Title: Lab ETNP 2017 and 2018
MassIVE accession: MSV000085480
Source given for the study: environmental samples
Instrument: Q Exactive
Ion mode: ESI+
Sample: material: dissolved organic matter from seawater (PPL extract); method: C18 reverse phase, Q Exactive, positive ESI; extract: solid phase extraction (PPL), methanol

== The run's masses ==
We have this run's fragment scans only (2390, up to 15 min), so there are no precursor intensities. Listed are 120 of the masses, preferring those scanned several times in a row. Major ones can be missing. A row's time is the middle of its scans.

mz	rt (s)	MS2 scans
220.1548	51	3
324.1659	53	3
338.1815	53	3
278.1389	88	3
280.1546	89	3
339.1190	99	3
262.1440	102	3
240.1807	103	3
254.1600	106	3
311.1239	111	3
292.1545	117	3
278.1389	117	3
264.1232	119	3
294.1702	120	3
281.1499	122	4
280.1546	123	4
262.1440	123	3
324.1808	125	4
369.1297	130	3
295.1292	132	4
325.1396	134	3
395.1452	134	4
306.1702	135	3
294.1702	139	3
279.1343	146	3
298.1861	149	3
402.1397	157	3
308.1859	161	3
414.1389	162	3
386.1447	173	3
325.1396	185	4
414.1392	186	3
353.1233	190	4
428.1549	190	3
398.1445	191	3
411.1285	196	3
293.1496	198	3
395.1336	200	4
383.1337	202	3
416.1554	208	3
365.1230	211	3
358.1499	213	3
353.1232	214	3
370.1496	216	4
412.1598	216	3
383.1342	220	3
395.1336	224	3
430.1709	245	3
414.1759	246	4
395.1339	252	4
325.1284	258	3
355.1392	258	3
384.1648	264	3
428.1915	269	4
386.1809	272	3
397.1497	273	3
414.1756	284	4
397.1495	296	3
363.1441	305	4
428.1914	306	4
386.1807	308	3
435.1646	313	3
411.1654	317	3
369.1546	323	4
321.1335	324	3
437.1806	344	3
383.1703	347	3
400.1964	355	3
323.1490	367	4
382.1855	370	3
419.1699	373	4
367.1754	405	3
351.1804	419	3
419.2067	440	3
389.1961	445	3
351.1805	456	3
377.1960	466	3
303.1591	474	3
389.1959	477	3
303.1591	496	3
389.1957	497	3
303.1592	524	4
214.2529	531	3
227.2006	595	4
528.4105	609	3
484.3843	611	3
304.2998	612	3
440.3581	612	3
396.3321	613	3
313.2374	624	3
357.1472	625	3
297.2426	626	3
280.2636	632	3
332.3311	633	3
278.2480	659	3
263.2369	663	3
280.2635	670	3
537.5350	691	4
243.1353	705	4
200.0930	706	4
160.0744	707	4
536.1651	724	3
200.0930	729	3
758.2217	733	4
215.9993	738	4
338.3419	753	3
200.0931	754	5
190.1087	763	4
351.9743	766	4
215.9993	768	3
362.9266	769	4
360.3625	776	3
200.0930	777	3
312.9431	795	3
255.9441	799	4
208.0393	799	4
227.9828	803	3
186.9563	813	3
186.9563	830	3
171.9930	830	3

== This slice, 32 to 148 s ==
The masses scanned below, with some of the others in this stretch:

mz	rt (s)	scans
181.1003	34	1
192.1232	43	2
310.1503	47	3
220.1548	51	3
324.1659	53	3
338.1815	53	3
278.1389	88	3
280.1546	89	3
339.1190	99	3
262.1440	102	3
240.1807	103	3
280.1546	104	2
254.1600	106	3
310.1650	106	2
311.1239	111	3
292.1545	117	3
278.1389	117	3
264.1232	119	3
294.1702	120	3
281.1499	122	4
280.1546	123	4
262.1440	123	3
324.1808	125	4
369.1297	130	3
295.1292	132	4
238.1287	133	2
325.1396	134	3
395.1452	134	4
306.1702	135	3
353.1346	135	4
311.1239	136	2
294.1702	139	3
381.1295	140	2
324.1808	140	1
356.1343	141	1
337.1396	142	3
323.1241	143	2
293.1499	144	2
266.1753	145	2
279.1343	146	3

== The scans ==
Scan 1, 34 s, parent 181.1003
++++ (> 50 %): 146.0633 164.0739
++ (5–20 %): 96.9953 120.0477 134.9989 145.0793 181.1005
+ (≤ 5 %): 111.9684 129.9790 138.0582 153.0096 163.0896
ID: Ion C6H17N2O2S+, likely [M+H]+ of C6H16N2O2S; structure open.
Assigned peaks: 120.0477 C4H10NOS+ loss of C2H7NO; 138.0582 C4H12NO2S+ loss of C2H5N; 145.0793 C6H13N2S+ loss of 2 H2O; 146.0633 C6H12NOS+ loss of H2O + NH3; 163.0896 C6H15N2OS+ loss of H2O; 164.0739 C6H14NO2S+ loss of NH3; 181.1005 precursor

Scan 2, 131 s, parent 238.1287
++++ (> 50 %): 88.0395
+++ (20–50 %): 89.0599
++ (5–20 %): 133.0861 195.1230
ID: The ion is C9H20NO6+. Class: Carboxylic acids and derivatives.
Assigned peaks: 88.0395 C3H6NO2+; 89.0599 C4H9O2+; 133.0861 C6H13O3+; 195.1230 C8H19O5+ loss of HNCO

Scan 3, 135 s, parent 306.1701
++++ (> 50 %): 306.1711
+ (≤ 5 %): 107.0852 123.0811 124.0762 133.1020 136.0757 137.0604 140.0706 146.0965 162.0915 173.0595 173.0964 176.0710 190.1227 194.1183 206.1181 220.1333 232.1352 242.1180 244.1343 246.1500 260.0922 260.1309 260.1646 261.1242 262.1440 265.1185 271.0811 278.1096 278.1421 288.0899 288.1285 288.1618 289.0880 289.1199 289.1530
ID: Ion formula probably C17H24NO4+.
Assigned peaks: 107.0852 C8H11+; 123.0811 C8H11O+; 124.0762 C7H10NO+; 133.1020 C10H13+; 136.0757 C8H10NO+; 137.0604 C8H9O2+; 140.0706 C7H10NO2+; 146.0965 C10H12N+; 162.0915 C10H12NO+; 173.0595 C11H9O2+; 173.0964 C12H13O+; 176.0710 C10H10NO2+; 190.1227 C12H16NO+; 194.1183 C11H16NO2+; 206.1181 C12H16NO2+; 220.1333 C13H18NO2+ loss of C4H6O2; 242.1180 C15H16NO2+; 244.1343 C15H18NO2+ loss of C2H6O2; 260.1646 C16H22NO2+ loss of CH2O2; 262.1440 C15H20NO3+ loss of C2H4O; 306.1711 precursor

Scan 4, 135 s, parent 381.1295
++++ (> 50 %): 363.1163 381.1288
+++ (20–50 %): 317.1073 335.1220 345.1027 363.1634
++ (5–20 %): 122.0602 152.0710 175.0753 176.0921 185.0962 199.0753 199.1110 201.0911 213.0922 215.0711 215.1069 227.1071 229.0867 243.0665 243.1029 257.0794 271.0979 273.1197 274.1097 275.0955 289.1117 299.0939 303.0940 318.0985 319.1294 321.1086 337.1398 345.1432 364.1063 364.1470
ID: Ion formula probably C17H21N2O8+. This scan alone may not settle the call.

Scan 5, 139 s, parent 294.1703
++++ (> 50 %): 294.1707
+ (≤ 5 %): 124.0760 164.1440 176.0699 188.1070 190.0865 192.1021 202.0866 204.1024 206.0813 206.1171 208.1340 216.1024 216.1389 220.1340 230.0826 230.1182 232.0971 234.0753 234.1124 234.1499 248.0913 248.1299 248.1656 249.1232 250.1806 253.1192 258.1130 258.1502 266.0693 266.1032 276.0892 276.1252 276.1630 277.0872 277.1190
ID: Ion formula probably C16H24NO4+.

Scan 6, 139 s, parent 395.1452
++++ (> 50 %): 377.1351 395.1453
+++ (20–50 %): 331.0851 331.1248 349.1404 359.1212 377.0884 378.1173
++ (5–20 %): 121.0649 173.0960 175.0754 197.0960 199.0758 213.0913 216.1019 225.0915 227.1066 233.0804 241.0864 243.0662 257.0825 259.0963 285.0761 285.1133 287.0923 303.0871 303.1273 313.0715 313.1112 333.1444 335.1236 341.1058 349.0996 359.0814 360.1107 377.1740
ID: Ion formula probably C18H23N2O8+.
Assigned peaks: 121.0649 C8H9O+; 173.0960 C12H13O+; 175.0754 C11H11O2+; 197.0960 C14H13O+; 199.0758 C13H11O2+; 213.0913 C14H13O2+; 216.1019 C13H14NO2+; 225.0915 C15H13O2+; 227.1066 C15H15O2+; 233.0804 C13H13O4+; 241.0864 C15H13O3+; 243.0662 C14H11O4+; 259.0963 C15H15O4+; 285.0761 C16H13O5+; 285.1133 C17H17O4+; 287.0923 C16H15O5+; 303.0871 C16H15O6+ loss of C2H8N2O2; 313.0715 C17H13O6+; 333.1444 C17H21N2O5+ loss of CH2O3; 335.1236 C16H19N2O6+ loss of C2H4O2; 349.1404 C17H21N2O6+ loss of CH2O2; 377.1351 C18H21N2O7+ loss of H2O; 378.1173 C18H20NO8+ loss of NH3; 395.1453 precursor

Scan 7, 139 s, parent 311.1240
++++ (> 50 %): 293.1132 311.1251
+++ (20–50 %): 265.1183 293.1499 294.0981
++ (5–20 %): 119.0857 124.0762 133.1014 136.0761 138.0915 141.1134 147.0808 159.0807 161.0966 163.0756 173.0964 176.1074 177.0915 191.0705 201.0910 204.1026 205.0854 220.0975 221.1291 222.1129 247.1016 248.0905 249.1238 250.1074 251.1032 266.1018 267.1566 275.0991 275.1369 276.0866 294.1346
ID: Ion C14H19N2O6+, likely [M+H]+ of C14H18N2O6; structure open.
Assigned peaks: 119.0857 C9H11+; 124.0762 C7H10NO+; 133.1014 C10H13+; 136.0761 C8H10NO+; 138.0915 C8H12NO+; 147.0808 C10H11O+; 159.0807 C11H11O+; 161.0966 C11H13O+; 163.0756 C10H11O2+; 173.0964 C12H13O+; 176.1074 C11H14NO+; 177.0915 C11H13O2+; 191.0705 C11H11O3+; 201.0910 C13H13O2+; 204.1026 C12H14NO2+; 205.0854 C12H13O3+; 220.0975 C12H14NO3+ loss of C2H5NO3; 221.1291 C12H17N2O2+ loss of C2H2O4; 222.1129 C12H16NO3+ loss of C2H3NO3; 249.1238 C13H17N2O3+ loss of CH2O3; 250.1074 C13H16NO4+ loss of CH3NO2; 251.1032 C12H15N2O4+ loss of C2H4O2; 265.1183 C13H17N2O4+ loss of CH2O2; 266.1018 C13H16NO5+ loss of CH3NO; 276.0866 C14H14NO5+ loss of H2O + NH3; 293.1132 C14H17N2O5+ loss of H2O; 294.0981 C14H16NO6+ loss of NH3; 311.1251 precursor

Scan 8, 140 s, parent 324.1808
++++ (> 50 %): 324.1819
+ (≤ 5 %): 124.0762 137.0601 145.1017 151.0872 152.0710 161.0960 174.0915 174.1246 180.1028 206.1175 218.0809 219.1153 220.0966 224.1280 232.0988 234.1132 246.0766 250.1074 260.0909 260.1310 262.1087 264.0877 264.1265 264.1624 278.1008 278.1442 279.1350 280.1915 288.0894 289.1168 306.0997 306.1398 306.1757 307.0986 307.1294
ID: Ion formula probably C17H26NO5+. This scan alone may not settle the call.

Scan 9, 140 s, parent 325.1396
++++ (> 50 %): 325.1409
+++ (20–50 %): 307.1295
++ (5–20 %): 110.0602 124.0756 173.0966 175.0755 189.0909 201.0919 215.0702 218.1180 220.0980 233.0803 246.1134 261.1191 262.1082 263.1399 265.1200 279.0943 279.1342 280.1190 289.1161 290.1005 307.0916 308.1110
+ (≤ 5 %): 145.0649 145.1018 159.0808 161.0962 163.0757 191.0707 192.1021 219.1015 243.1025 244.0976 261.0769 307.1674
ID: Ion C15H21N2O6+, likely [M+H]+ of C15H20N2O6; structure open.
Assigned peaks: 110.0602 C6H8NO+; 124.0756 C7H10NO+; 145.0649 C10H9O+; 145.1018 C11H13+; 159.0808 C11H11O+; 161.0962 C11H13O+; 163.0757 C10H11O2+; 173.0966 C12H13O+; 175.0755 C11H11O2+; 189.0909 C12H13O2+; 191.0707 C11H11O3+; 192.1021 C11H14NO2+; 201.0919 C13H13O2+; 215.0702 C13H11O3+; 218.1180 C13H16NO2+; 219.1015 C13H15O3+; 233.0803 C13H13O4+ loss of C2H8N2O2; 244.0976 C14H14NO3+; 246.1134 C14H16NO3+ loss of CH5NO3; 261.0769 C14H13O5+; 262.1082 C14H16NO4+ loss of CH5NO2; 263.1399 C14H19N2O3+ loss of CH2O3; 279.1342 C14H19N2O4+ loss of CH2O2; 280.1190 C14H18NO5+ loss of CH3NO; 307.1295 C15H19N2O5+ loss of H2O; 325.1409 precursor

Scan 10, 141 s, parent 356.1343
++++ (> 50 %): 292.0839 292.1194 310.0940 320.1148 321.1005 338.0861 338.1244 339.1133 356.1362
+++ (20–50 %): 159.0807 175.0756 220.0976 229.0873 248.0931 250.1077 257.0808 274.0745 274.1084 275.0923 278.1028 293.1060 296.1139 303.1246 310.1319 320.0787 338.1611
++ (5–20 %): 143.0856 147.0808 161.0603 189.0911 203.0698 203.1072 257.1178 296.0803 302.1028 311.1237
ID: Ion formula probably C16H22NO8+.

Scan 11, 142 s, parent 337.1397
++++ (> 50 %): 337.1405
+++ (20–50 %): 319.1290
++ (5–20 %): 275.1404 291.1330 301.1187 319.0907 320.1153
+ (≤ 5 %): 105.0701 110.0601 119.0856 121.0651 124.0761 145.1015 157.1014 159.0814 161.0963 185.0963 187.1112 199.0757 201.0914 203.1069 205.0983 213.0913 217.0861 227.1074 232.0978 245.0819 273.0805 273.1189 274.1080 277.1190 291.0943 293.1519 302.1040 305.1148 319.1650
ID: Ion formula probably C16H21N2O6+.

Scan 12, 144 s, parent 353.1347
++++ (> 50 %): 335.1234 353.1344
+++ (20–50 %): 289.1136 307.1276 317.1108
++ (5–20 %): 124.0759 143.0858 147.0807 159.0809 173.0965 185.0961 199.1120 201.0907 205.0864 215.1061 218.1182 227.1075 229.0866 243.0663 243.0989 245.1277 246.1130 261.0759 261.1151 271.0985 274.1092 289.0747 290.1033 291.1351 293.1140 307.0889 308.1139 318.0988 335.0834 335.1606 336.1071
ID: Ion formula probably C16H21N2O7+.
Assigned peaks: 124.0759 C7H10NO+; 143.0858 C11H11+; 147.0807 C10H11O+; 159.0809 C11H11O+; 173.0965 C12H13O+; 185.0961 C13H13O+; 199.1120 C14H15O+; 201.0907 C13H13O2+; 205.0864 C12H13O3+; 215.1061 C14H15O2+; 218.1182 C13H16NO2+; 227.1075 C15H15O2+; 229.0866 C14H13O3+; 243.0663 C14H11O4+; 245.1277 C14H17N2O2+; 246.1130 C14H16NO3+; 261.0759 C14H13O5+ loss of C2H8N2O2; 290.1033 C15H16NO5+ loss of CH5NO2; 291.1351 C15H19N2O4+ loss of CH2O3; 293.1140 C14H17N2O5+ loss of C2H4O2; 308.1139 C15H18NO6+ loss of CH3NO; 335.1234 C16H19N2O6+ loss of H2O; 336.1071 C16H18NO7+ loss of NH3; 353.1344 precursor

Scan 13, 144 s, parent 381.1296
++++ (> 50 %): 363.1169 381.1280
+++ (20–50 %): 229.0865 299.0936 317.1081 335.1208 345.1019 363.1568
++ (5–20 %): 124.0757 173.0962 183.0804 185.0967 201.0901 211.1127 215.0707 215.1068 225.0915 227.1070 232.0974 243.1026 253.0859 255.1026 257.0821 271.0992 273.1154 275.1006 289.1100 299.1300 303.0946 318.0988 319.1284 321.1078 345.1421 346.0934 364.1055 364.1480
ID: Ion formula probably C17H21N2O8+. This scan alone may not settle the call.

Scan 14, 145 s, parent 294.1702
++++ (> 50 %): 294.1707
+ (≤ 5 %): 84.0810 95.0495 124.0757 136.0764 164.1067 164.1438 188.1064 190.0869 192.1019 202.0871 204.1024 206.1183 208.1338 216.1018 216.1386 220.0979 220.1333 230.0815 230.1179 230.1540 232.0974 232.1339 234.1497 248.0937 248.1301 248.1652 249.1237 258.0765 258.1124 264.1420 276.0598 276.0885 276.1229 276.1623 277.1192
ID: Ion formula probably C16H24NO4+.

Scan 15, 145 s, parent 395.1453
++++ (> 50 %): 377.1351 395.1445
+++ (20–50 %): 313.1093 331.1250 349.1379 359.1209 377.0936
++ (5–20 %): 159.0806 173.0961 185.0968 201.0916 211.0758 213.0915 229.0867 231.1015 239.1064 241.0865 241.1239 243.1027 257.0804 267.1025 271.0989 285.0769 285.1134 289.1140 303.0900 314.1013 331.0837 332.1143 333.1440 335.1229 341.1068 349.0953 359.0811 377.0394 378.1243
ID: Ion formula probably C18H23N2O8+. This scan alone may not settle the call.
Assigned peaks: 159.0806 C11H11O+; 173.0961 C12H13O+; 185.0968 C13H13O+; 201.0916 C13H13O2+; 211.0758 C14H11O2+; 213.0915 C14H13O2+; 229.0867 C14H13O3+; 231.1015 C14H15O3+; 239.1064 C16H15O2+; 241.0865 C15H13O3+; 243.1027 C15H15O3+; 257.0804 C15H13O4+; 267.1025 C17H15O3+; 285.0769 C16H13O5+; 333.1440 C17H21N2O5+ loss of CH2O3; 335.1229 C16H19N2O6+ loss of C2H4O2; 377.1351 C18H21N2O7+ loss of H2O; 395.1445 precursor

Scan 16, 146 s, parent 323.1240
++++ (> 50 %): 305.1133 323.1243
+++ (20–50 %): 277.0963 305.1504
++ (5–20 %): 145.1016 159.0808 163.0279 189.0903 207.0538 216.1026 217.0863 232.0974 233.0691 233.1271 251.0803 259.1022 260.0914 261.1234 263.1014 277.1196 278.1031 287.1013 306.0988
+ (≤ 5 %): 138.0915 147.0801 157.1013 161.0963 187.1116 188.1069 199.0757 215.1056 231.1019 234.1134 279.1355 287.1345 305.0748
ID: The ion is C15H19N2O6+.

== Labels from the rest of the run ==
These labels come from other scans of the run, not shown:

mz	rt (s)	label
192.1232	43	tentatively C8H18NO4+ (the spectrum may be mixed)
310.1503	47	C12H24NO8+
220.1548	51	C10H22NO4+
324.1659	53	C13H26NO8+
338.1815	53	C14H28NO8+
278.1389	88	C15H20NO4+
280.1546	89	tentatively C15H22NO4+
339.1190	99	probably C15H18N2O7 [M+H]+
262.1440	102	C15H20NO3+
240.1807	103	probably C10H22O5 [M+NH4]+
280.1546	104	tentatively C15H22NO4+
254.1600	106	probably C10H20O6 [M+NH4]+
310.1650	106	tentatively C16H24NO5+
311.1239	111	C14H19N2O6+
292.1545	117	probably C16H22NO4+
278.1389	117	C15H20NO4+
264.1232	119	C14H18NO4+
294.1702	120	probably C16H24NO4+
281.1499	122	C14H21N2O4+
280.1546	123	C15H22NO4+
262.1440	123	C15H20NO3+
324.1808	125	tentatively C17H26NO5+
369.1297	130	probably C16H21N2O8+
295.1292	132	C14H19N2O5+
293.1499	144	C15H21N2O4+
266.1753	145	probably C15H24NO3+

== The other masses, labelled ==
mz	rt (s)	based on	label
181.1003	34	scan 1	probably C6H16N2O2S [M+H]+
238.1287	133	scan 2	C9H20NO6+
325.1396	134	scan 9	probably C15H20N2O6 [M+H]+
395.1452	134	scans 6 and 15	tentatively C18H23N2O8+
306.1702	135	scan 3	tentatively C17H24NO4+
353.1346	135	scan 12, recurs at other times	tentatively C16H21N2O7+ (perhaps background, or a peak's tail)
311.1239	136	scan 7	probably C14H18N2O6 [M+H]+
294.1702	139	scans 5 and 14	tentatively C16H24NO4+
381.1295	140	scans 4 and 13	tentatively C17H21N2O8+
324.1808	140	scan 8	tentatively C17H26NO5+
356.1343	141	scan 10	tentatively C16H22NO8+
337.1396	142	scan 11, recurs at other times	tentatively C16H21N2O6+ (perhaps background, or a peak's tail)
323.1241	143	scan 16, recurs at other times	probably C15H19N2O6+ (perhaps background, or a peak's tail)
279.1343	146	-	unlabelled